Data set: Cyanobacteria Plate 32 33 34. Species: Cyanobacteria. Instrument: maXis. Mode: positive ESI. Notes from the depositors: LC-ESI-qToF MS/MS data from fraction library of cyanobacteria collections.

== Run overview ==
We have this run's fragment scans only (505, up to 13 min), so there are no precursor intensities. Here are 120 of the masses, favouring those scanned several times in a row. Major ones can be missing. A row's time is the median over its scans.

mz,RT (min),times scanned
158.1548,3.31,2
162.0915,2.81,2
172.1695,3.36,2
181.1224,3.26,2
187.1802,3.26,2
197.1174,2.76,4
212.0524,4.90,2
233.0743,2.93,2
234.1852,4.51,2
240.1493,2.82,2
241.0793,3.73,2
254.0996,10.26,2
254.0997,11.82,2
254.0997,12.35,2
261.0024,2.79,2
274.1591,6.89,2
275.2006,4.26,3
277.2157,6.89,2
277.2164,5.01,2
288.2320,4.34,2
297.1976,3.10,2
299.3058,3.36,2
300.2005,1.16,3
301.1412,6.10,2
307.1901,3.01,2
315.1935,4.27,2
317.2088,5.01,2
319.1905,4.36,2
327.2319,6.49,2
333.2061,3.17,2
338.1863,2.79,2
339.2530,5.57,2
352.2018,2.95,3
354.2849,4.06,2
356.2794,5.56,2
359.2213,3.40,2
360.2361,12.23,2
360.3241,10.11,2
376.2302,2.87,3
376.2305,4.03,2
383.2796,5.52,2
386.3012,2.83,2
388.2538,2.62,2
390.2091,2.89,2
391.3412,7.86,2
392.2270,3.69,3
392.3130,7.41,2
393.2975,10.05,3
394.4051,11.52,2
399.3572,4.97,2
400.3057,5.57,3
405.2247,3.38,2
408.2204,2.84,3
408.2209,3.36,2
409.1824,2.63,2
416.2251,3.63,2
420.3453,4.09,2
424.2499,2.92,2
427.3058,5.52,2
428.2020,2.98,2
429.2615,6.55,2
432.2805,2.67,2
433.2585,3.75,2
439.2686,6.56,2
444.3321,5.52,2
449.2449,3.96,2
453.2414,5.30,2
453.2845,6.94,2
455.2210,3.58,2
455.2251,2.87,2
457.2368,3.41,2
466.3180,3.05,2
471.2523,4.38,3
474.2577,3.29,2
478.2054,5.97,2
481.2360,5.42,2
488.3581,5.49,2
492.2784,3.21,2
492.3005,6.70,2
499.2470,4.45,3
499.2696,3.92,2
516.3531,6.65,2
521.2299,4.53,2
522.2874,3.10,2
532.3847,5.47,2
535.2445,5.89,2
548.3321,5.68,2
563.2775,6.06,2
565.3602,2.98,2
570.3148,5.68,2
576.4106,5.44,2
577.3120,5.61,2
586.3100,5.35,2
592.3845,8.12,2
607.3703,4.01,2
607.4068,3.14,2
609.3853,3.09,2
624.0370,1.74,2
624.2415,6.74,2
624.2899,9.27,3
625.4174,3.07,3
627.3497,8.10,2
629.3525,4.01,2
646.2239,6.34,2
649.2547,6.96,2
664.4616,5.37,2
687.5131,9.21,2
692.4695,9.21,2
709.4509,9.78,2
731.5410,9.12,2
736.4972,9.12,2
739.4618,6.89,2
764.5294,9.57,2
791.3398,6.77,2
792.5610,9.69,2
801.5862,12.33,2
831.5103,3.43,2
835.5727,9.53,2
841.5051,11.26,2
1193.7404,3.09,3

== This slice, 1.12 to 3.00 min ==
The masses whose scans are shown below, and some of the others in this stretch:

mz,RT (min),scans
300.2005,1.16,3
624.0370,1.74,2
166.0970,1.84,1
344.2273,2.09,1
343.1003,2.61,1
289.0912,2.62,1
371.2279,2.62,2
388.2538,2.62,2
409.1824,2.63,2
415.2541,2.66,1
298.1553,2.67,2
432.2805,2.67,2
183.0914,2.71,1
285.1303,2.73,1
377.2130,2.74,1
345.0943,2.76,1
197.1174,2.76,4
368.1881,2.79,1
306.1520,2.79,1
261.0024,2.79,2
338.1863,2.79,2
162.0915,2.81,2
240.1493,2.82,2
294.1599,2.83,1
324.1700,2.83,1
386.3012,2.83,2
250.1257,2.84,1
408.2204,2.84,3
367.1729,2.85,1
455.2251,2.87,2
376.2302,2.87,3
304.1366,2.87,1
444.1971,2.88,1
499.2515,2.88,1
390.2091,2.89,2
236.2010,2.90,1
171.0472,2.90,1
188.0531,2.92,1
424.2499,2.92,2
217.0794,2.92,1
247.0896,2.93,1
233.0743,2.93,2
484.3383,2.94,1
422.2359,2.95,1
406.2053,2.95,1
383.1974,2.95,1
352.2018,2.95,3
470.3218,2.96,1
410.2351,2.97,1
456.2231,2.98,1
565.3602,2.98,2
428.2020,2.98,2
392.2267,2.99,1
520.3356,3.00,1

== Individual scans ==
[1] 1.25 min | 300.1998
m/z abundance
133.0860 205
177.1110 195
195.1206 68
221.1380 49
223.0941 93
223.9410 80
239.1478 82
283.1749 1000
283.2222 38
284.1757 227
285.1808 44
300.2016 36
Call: Best structure, with high confidence: Hexaethylene glycol, OCCOCCOCCOCCOCCOCCO (C12H26O7, [M+NH4]+). Confidence 0.94.
Peak formulas, by exact mass:
133.0860 C6H13O3+ from *CCOCCOCCO
221.1380 C10H21O5+ from *CCOCCOCCOCCOCCO
239.1478 C10H23O6+ from *OCCOCCOCCOCCOCCO
283.1749 C12H27O7+
300.2016 precursor
Chance of each structure for C12H26O7 [M+NH4]+:
Hexaethylene glycol, OCCOCCOCCOCCOCCOCCO 94%
something else 6%

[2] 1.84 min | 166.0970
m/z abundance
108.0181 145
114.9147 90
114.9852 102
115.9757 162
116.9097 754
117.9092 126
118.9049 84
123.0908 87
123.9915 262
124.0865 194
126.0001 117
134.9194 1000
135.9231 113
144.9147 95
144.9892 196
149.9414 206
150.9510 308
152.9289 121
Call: Mass differences fit C2H2O to 124.0865. Fragments with one fitting formula: 124.0865 C6H10N3+, 108.0181 C4H2N3O+.

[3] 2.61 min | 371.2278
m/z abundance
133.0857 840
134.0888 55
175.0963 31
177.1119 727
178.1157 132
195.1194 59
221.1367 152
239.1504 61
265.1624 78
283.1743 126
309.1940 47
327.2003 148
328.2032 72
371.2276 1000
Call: The ion is C16H35O9+. Confidence 1.00. Likely class: Organooxygen compounds.
Peak formulas, by exact mass:
133.0857 C6H13O3+
177.1119 C8H17O4+
221.1367 C10H21O5+
239.1504 C10H23O6+
283.1743 C12H27O7+
327.2003 C14H31O8+
371.2276 precursor

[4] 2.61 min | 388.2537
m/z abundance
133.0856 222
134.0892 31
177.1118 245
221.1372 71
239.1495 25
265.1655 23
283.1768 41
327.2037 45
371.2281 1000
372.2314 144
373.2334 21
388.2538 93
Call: [M+NH4]+ of C16H34O9, probably Octaethylene glycol, OCCOCCOCCOCCOCCOCCOCCOCCO. Confidence 0.89. Likely class: Organooxygen compounds.
Peak formulas, by exact mass:
133.0856 C6H13O3+ from *CCOCCOCCO
177.1118 C8H17O4+ from *CCOCCOCCOCCO
283.1768 C12H27O7+ from *OCCOCCOCCOCCOCCOCCO
371.2281 C16H35O9+
388.2538 precursor
Chance of each structure for C16H34O9 [M+NH4]+:
Octaethylene glycol, OCCOCCOCCOCCOCCOCCOCCOCCO 89%
something else 11%

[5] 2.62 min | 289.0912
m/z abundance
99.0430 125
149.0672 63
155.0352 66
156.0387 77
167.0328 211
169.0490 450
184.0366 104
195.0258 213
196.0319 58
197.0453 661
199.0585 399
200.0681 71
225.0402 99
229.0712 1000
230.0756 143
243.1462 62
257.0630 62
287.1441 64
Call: Likely formula C12H16O8 ([M+H]+, ion C12H17O8+). Confidence 0.94.
Peak formulas, by exact mass:
99.0430 C5H7O2+
167.0328 C8H7O4+
169.0490 C8H9O4+
184.0366 C8H8O5+•
197.0453 C9H9O5+
225.0402 C10H9O6+
229.0712 C10H13O6+

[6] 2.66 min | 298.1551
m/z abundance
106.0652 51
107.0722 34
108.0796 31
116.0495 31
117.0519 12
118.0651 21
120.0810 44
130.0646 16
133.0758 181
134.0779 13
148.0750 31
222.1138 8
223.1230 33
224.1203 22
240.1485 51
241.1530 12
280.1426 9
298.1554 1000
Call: Likely formula C17H19N3O2 ([M+H]+, ion C17H20N3O2+). Confidence 0.98.
Peak formulas, by exact mass:
106.0652 C7H8N+
107.0722 C7H9N+•
108.0796 C7H10N+
116.0495 C8H6N+
118.0651 C8H8N+
120.0810 C8H10N+
130.0646 C9H8N+
133.0758 C8H9N2+
148.0750 C9H10NO+
223.1230 C15H15N2+
224.1203 C16H16O+•
240.1485 C15H18N3+
280.1426 C17H18N3O+
298.1554 precursor

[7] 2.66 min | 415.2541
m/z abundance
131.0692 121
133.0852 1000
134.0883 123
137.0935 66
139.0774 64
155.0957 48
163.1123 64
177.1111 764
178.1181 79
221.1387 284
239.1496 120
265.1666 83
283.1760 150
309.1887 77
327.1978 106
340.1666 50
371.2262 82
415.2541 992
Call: Level 3: C18H38O10 | [M+H]+ | Nonaethylene glycol or isomer | C(COCCOCCO)OCCOCCOCCOCCOCCOCCO. Class: Organic oxygen compounds > Organooxygen compounds.
Peak formulas, by exact mass:
131.0692 C6H11O3+
133.0852 C6H13O3+
177.1111 C8H17O4+
221.1387 C10H21O5+
239.1496 C10H23O6+
283.1760 C12H27O7+
309.1887 C14H29O7+
371.2262 C16H35O9+
415.2541 precursor

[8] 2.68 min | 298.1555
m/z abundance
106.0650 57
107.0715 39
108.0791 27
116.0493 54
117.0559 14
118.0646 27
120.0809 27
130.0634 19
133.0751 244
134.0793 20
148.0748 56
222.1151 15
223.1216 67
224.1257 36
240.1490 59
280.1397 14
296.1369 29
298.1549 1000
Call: Likely formula C17H19N3O2 ([M+H]+, ion C17H20N3O2+). Confidence 0.96.
Peak formulas, by exact mass:
106.0650 C7H8N+
116.0493 C8H6N+
118.0646 C8H8N+
120.0809 C8H10N+
133.0751 C8H9N2+
148.0748 C9H10NO+
223.1216 C15H15N2+
240.1490 C15H18N3+
298.1549 precursor

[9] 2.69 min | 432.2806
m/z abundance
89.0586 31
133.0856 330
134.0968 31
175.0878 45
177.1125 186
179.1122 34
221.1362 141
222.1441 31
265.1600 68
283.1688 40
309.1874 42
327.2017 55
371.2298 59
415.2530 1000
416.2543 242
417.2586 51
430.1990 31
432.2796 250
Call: Appears at about the same time as scan 7, and together they fit one molecule, C18H38O10, as [M+H]+ there and [M+NH4]+ here. [M+NH4]+ of C18H38O10, probably Nonaethylene glycol, OCCOCCOCCOCCOCCOCCOCCOCCOCCO. Confidence 0.86. Likely class: Organooxygen compounds.
Peak formulas, by exact mass:
133.0856 C6H13O3+ from *CCOCCOCCO
177.1125 C8H17O4+ from *CCOCCOCCOCCO
327.2017 C14H31O8+ from *OCCOCCOCCOCCOCCOCCOCCO
371.2298 C16H35O9+ from *OCCOCCOCCOCCOCCOCCOCCOCCO
415.2530 C18H39O10+
432.2796 precursor
Chance of each structure for C18H38O10 [M+NH4]+:
Nonaethylene glycol, OCCOCCOCCOCCOCCOCCOCCOCCOCCO 86%
something else 14%

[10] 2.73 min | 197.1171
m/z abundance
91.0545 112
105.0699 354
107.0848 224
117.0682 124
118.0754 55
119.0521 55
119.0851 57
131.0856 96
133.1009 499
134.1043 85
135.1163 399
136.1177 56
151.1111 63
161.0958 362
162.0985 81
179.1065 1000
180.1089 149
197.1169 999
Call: The ion is C11H17O3+. Confidence 1.00. Likely class: Benzofurans.
Peak formulas, by exact mass:
91.0545 C7H7+
105.0699 C8H9+
107.0848 C8H11+
119.0851 C9H11+
131.0856 C10H11+
133.1009 C10H13+
135.1163 C10H15+
151.1111 C10H15O+
161.0958 C11H13O+
179.1065 C11H15O2+
197.1169 precursor

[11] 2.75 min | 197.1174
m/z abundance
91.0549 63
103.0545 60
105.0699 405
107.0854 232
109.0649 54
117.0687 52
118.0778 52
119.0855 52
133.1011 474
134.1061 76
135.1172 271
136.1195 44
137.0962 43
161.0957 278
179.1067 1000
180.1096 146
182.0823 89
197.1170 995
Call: The ion is C11H17O3+. Confidence 1.00.
Peak formulas, by exact mass:
91.0549 C7H7+
103.0545 C8H7+
105.0699 C8H9+
107.0854 C8H11+
109.0649 C7H9O+
119.0855 C9H11+
133.1011 C10H13+
135.1172 C10H15+
137.0962 C9H13O+
161.0957 C11H13O+
179.1067 C11H15O2+
197.1170 precursor

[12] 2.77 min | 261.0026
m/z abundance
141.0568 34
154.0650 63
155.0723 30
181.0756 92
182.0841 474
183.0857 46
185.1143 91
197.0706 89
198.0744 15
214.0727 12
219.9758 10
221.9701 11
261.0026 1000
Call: Likely formula C12H9BrN2 ([M+H]+, ion C12H10BrN2+). Confidence 0.97.
Peak formulas, by exact mass:
154.0650 C11H8N+
181.0756 C12H9N2+
182.0841 C12H10N2+•
261.0026 precursor
Chance of each structure for C12H9BrN2 [M+H]+:
7-bromo-1-methyl-9H-pyrido[3,4-b]indole, Cc1nccc2c1[nH]c1cc(Br)ccc12 36%
6-bromo-1-methyl-9H-pyrido[3,4-b]indole, Cc1nccc2c1[nH]c1ccc(Br)cc12 14%
something else 50%

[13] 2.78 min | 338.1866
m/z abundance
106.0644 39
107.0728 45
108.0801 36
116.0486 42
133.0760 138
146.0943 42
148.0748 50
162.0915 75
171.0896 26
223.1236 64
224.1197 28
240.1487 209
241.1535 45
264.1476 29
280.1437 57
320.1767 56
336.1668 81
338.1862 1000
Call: Likely formula C20H23N3O2 ([M+H]+, ion C20H24N3O2+). Confidence 0.90.
Peak formulas, by exact mass:
106.0644 C7H8N+
107.0728 C7H9N+•
108.0801 C7H10N+
116.0486 C8H6N+
133.0760 C8H9N2+
148.0748 C9H10NO+
162.0915 C10H12NO+
223.1236 C15H15N2+
224.1197 C16H16O+•
240.1487 C15H18N3+
264.1476 C17H18N3+
280.1437 C17H18N3O+
320.1767 C20H22N3O+
338.1862 precursor

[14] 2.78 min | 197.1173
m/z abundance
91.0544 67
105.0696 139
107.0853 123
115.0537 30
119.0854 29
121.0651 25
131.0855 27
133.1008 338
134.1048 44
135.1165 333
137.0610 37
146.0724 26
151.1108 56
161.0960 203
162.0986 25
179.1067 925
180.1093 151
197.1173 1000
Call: Level 2: Loliolide | C11H16O3 | [M+H]+ | CC1(C)CC(O)CC2(C)OC(=O)C=C12. Compound class: Benzofurans.
Peak formulas, by exact mass:
91.0544 C7H7+
105.0696 C8H9+
107.0853 C8H11+
119.0854 C9H11+
121.0651 C8H9O+
131.0855 C10H11+
133.1008 C10H13+
135.1165 C10H15+
151.1108 C10H15O+
161.0960 C11H13O+
179.1067 C11H15O2+
197.1173 precursor

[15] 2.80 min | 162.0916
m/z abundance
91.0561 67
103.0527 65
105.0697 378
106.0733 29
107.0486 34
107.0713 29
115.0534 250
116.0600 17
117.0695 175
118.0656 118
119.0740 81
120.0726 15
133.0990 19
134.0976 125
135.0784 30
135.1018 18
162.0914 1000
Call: The ion is C10H12NO+. Confidence 0.99.
Peak formulas, by exact mass:
105.0697 C8H9+
107.0486 C7H7O+
115.0534 C9H7+
117.0695 C9H9+
118.0656 C8H8N+
119.0740 C8H9N+•
162.0914 precursor

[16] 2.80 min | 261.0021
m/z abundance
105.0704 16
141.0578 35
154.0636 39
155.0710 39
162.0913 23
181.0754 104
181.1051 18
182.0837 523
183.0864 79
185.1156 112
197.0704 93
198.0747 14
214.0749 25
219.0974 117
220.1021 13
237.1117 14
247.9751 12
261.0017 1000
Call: Likely formula C12H9BrN2 ([M+H]+, ion C12H10BrN2+). Confidence 0.95.
Peak formulas, by exact mass:
181.0754 C12H9N2+
182.0837 C12H10N2+•
261.0017 precursor
Chance of each structure for C12H9BrN2 [M+H]+:
7-bromo-1-methyl-9H-pyrido[3,4-b]indole, Cc1nccc2c1[nH]c1cc(Br)ccc12 36%
6-bromo-1-methyl-9H-pyrido[3,4-b]indole, Cc1nccc2c1[nH]c1ccc(Br)cc12 14%
something else 50%

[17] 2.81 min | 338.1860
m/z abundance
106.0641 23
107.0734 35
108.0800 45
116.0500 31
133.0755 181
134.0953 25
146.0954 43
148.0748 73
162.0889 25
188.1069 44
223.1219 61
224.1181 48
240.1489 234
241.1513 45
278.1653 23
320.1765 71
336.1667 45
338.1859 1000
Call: Likely formula C20H23N3O2 ([M+H]+, ion C20H24N3O2+). Confidence 0.91.
Peak formulas, by exact mass:
106.0641 C7H8N+
107.0734 C7H9N+•
108.0800 C7H10N+
116.0500 C8H6N+
133.0755 C8H9N2+
134.0953 C9H12N+
146.0954 C10H12N+
148.0748 C9H10NO+
188.1069 C12H14NO+
223.1219 C15H15N2+
224.1181 C14H14N3+
240.1489 C15H18N3+
278.1653 C18H20N3+
320.1765 C20H22N3O+
338.1859 precursor

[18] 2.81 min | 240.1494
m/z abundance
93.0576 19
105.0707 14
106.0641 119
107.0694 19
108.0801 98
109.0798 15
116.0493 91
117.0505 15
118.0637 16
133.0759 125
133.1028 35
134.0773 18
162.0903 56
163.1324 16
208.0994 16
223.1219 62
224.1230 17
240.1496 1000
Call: Best structure, with high confidence: Ditolylguanidine, Cc1ccccc1N=C(N)Nc1ccccc1C (C15H17N3, [M+H]+). Confidence 0.96. Likely class: Benzene and substituted derivatives.
Peak formulas, by exact mass:
93.0576 C6H7N+•
105.0707 C8H9+
106.0641 C7H8N+ from *Nc1ccccc1C
108.0801 C7H10N+ from *Nc1ccccc1C
116.0493 C8H6N+
133.0759 C8H9N2+ from *C(N)=Nc1ccccc1C
208.0994 C14H12N2+•
223.1219 C15H15N2+
240.1496 precursor
Chance of each structure for C15H17N3 [M+H]+:
Ditolylguanidine, Cc1ccccc1N=C(N)Nc1ccccc1C 96%
something else 4%

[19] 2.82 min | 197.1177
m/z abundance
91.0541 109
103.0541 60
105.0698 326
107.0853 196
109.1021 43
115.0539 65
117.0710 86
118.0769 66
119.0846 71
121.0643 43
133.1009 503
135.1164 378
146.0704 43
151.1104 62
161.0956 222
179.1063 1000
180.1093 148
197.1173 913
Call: The ion is C11H17O3+. Confidence 1.00. Likely class: Benzofurans.
Peak formulas, by exact mass:
91.0541 C7H7+
103.0541 C8H7+
105.0698 C8H9+
107.0853 C8H11+
109.1021 C8H13+
115.0539 C9H7+
119.0846 C9H11+
121.0643 C8H9O+
133.1009 C10H13+
135.1164 C10H15+
161.0956 C11H13O+
179.1063 C11H15O2+
197.1173 precursor

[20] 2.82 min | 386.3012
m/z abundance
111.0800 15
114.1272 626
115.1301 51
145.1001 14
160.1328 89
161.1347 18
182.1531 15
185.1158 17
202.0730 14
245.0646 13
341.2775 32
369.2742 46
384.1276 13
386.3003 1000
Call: Best ion formula, uncertain: C20H40N3O4+. Confidence 0.89.
Peak formulas, by exact mass:
114.1272 C7H16N+
160.1328 C8H18NO2+
341.2775 C19H37N2O3+
369.2742 C20H37N2O4+
386.3003 precursor

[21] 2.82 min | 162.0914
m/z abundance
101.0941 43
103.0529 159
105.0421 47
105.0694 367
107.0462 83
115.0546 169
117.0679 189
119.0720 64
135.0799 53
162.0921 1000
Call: The ion is C10H12NO+. Confidence 0.99.
Peak formulas, by exact mass:
105.0694 C8H9+
115.0546 C9H7+
119.0720 C8H9N+•
135.0799 C9H11O+
162.0921 precursor

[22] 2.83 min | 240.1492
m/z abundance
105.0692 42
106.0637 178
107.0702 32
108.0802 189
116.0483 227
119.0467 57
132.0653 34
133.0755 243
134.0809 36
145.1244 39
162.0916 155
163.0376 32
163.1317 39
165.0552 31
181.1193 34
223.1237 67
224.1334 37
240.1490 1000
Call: Best structure, with high confidence: Ditolylguanidine, Cc1ccccc1N=C(N)Nc1ccccc1C (C15H17N3, [M+H]+). Confidence 0.94. Likely class: Benzene and substituted derivatives.
Peak formulas, by exact mass:
105.0692 C8H9+
108.0802 C7H10N+ from *Nc1ccccc1C
116.0483 C8H6N+
119.0467 C6H5N3+•
133.0755 C8H9N2+ from *C(N)=Nc1ccccc1C
223.1237 C15H15N2+
240.1490 precursor
Chance of each structure for C15H17N3 [M+H]+:
Ditolylguanidine, Cc1ccccc1N=C(N)Nc1ccccc1C 94%
something else 6%

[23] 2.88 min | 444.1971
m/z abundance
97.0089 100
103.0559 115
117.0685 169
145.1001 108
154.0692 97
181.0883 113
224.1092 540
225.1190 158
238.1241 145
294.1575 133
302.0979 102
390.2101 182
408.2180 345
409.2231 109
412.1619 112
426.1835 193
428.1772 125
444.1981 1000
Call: Mass differences fit HCl to 408.2180.

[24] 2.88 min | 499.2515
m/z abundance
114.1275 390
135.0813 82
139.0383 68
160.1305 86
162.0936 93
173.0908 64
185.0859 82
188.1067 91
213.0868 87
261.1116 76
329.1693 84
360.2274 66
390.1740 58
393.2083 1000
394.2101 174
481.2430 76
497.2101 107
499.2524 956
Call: Fragments with one fitting formula: 135.0813 C9H11O+, 114.1275 C7H16N+.

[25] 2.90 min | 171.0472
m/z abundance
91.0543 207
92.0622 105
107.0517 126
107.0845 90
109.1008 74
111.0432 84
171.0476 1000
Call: Likely formula C8H10O2S ([M+H]+, ion C8H11O2S+). Confidence 0.92.
Peak formulas, by exact mass:
91.0543 C7H7+
92.0622 C7H8+•
107.0845 C8H11+
111.0432 C6H7O2+
171.0476 precursor
Chance of each structure for C8H10O2S [M+H]+:
methyl p-tolyl sulfone, Cc1ccc(S(C)(=O)=O)cc1 34%
1-methyl-2-methylsulfonylbenzene, Cc1ccccc1S(C)(=O)=O 7%
something else 59%

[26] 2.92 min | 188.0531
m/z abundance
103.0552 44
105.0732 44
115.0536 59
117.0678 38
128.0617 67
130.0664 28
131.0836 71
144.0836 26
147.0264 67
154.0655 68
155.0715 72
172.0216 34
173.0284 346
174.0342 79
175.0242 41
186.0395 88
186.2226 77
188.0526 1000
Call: Best ion formula, uncertain: C11H10NS+. May be an in-source fragment. Confidence 0.84.
Peak formulas, by exact mass:
103.0552 C8H7+
115.0536 C9H7+
128.0617 C10H8+•
147.0264 C9H7S+
154.0655 C11H8N+
172.0216 C10H6NS+
173.0284 C10H7NS+•
188.0526 precursor

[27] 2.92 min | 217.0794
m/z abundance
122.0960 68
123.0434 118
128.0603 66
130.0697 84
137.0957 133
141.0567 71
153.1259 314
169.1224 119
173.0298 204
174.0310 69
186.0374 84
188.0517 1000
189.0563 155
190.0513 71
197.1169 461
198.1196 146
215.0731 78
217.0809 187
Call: Likely formula C12H12N2S ([M+H]+, ion C12H13N2S+). Some main peaks are unassigned, so the spectrum may be mixed.

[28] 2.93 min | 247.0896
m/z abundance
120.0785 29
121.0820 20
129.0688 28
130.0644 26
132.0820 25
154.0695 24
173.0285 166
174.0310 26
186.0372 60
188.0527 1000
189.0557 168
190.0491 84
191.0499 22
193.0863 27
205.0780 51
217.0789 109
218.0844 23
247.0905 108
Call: Likely formula C13H14N2OS ([M+H]+, ion C13H15N2OS+). Confidence 0.96.
Peak formulas, by exact mass:
173.0285 C10H7NS+•
186.0372 C11H8NS+
188.0527 C11H10NS+
205.0780 C11H13N2S+
217.0789 C12H13N2S+
247.0905 precursor
Chance of each structure for C13H14N2OS [M+H]+:
CC(=O)NC(Cc1ccccc1)c1nccs1 (in silico) 18%
something else 82%

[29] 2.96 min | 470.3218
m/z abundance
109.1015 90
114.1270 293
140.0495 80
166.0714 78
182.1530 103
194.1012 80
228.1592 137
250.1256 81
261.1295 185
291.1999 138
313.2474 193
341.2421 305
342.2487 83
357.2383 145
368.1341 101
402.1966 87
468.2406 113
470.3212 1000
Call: Fragments with one fitting formula: 114.1270 C7H16N+, 109.1015 C8H13+.

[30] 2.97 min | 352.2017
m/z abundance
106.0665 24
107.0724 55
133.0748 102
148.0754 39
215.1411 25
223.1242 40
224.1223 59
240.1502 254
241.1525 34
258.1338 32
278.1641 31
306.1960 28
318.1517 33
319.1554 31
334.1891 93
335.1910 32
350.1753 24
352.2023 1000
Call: Likely formula C21H25N3O2 ([M+H]+, ion C21H26N3O2+). Confidence 0.83.
Peak formulas, by exact mass:
107.0724 C7H9N+•
148.0754 C9H10NO+
223.1242 C15H15N2+
240.1502 C15H18N3+
278.1641 C18H20N3+
306.1960 C20H24N3+
319.1554 C21H21NO2+•
334.1891 C21H24N3O+
352.2023 precursor

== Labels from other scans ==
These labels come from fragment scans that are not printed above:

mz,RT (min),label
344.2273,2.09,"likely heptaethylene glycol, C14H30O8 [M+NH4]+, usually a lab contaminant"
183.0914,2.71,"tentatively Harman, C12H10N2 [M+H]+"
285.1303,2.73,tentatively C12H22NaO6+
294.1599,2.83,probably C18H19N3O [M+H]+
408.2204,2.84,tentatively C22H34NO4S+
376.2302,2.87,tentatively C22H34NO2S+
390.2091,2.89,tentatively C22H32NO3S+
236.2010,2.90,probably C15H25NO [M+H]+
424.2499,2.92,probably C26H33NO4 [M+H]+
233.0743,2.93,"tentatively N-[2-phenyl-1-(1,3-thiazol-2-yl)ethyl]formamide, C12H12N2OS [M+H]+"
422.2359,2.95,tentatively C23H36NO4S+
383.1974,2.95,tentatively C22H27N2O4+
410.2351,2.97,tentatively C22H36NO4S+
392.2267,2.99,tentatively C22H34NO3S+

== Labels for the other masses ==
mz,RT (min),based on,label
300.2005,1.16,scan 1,"Hexaethylene glycol, C12H26O7 [M+NH4]+, usually a lab contaminant"
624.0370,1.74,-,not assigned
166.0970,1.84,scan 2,not assigned
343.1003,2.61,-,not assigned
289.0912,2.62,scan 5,probably C12H16O8 [M+H]+
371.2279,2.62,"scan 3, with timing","probably [M+H]+ of the molecule that gives 388.2538 (likely Octaethylene glycol), usually a lab contaminant"
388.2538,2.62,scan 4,"likely Octaethylene glycol, C16H34O9 [M+NH4]+, usually a lab contaminant"
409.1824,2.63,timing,"probably [M+K]+ of the molecule that gives 388.2538 (likely Octaethylene glycol), usually a lab contaminant"
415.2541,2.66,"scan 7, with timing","probably [M+H]+ of the molecule that gives 432.2805 (likely Nonaethylene glycol), usually a lab contaminant"
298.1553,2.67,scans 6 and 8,probably C17H19N3O2 [M+H]+
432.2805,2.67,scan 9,"likely Nonaethylene glycol, C18H38O10 [M+NH4]+, usually a lab contaminant"
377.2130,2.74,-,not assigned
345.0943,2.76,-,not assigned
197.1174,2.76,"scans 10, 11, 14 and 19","putatively Loliolide, C11H16O3 [M+H]+"
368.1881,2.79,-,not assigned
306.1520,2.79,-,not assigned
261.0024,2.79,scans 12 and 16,probably C12H9BrN2 [M+H]+
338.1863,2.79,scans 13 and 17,probably C20H23N3O2 [M+H]+
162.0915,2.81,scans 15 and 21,C10H12NO+
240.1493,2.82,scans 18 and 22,"Ditolylguanidine, C15H17N3 [M+H]+, usually a lab contaminant"
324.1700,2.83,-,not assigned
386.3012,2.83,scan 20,tentatively C20H40N3O4+
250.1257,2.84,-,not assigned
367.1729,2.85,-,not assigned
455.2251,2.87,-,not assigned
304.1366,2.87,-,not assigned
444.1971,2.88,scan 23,not assigned
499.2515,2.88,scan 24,not assigned
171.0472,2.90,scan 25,probably C8H10O2S [M+H]+
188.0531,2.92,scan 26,tentatively C11H10NS+
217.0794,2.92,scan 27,probably C12H12N2S [M+H]+ (the spectrum may be mixed)
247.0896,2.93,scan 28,probably C13H14N2OS [M+H]+
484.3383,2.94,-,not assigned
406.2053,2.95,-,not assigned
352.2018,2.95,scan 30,probably C21H25N3O2 [M+H]+
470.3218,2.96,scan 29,not assigned
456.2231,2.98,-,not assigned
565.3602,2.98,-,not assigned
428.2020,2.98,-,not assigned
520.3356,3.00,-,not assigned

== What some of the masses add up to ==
- At 2.62 min, 3 masses probably come from one molecule, likely Octaethylene glycol (C16H34O9), usually a lab contaminant: 388.2538 [M+NH4]+, 371.2279 [M+H]+ and 409.1824 [M+K]+.
- At 2.67 min, 2 masses probably come from one molecule, likely Nonaethylene glycol (C18H38O10), usually a lab contaminant: 432.2805 [M+NH4]+ and 415.2541 [M+H]+.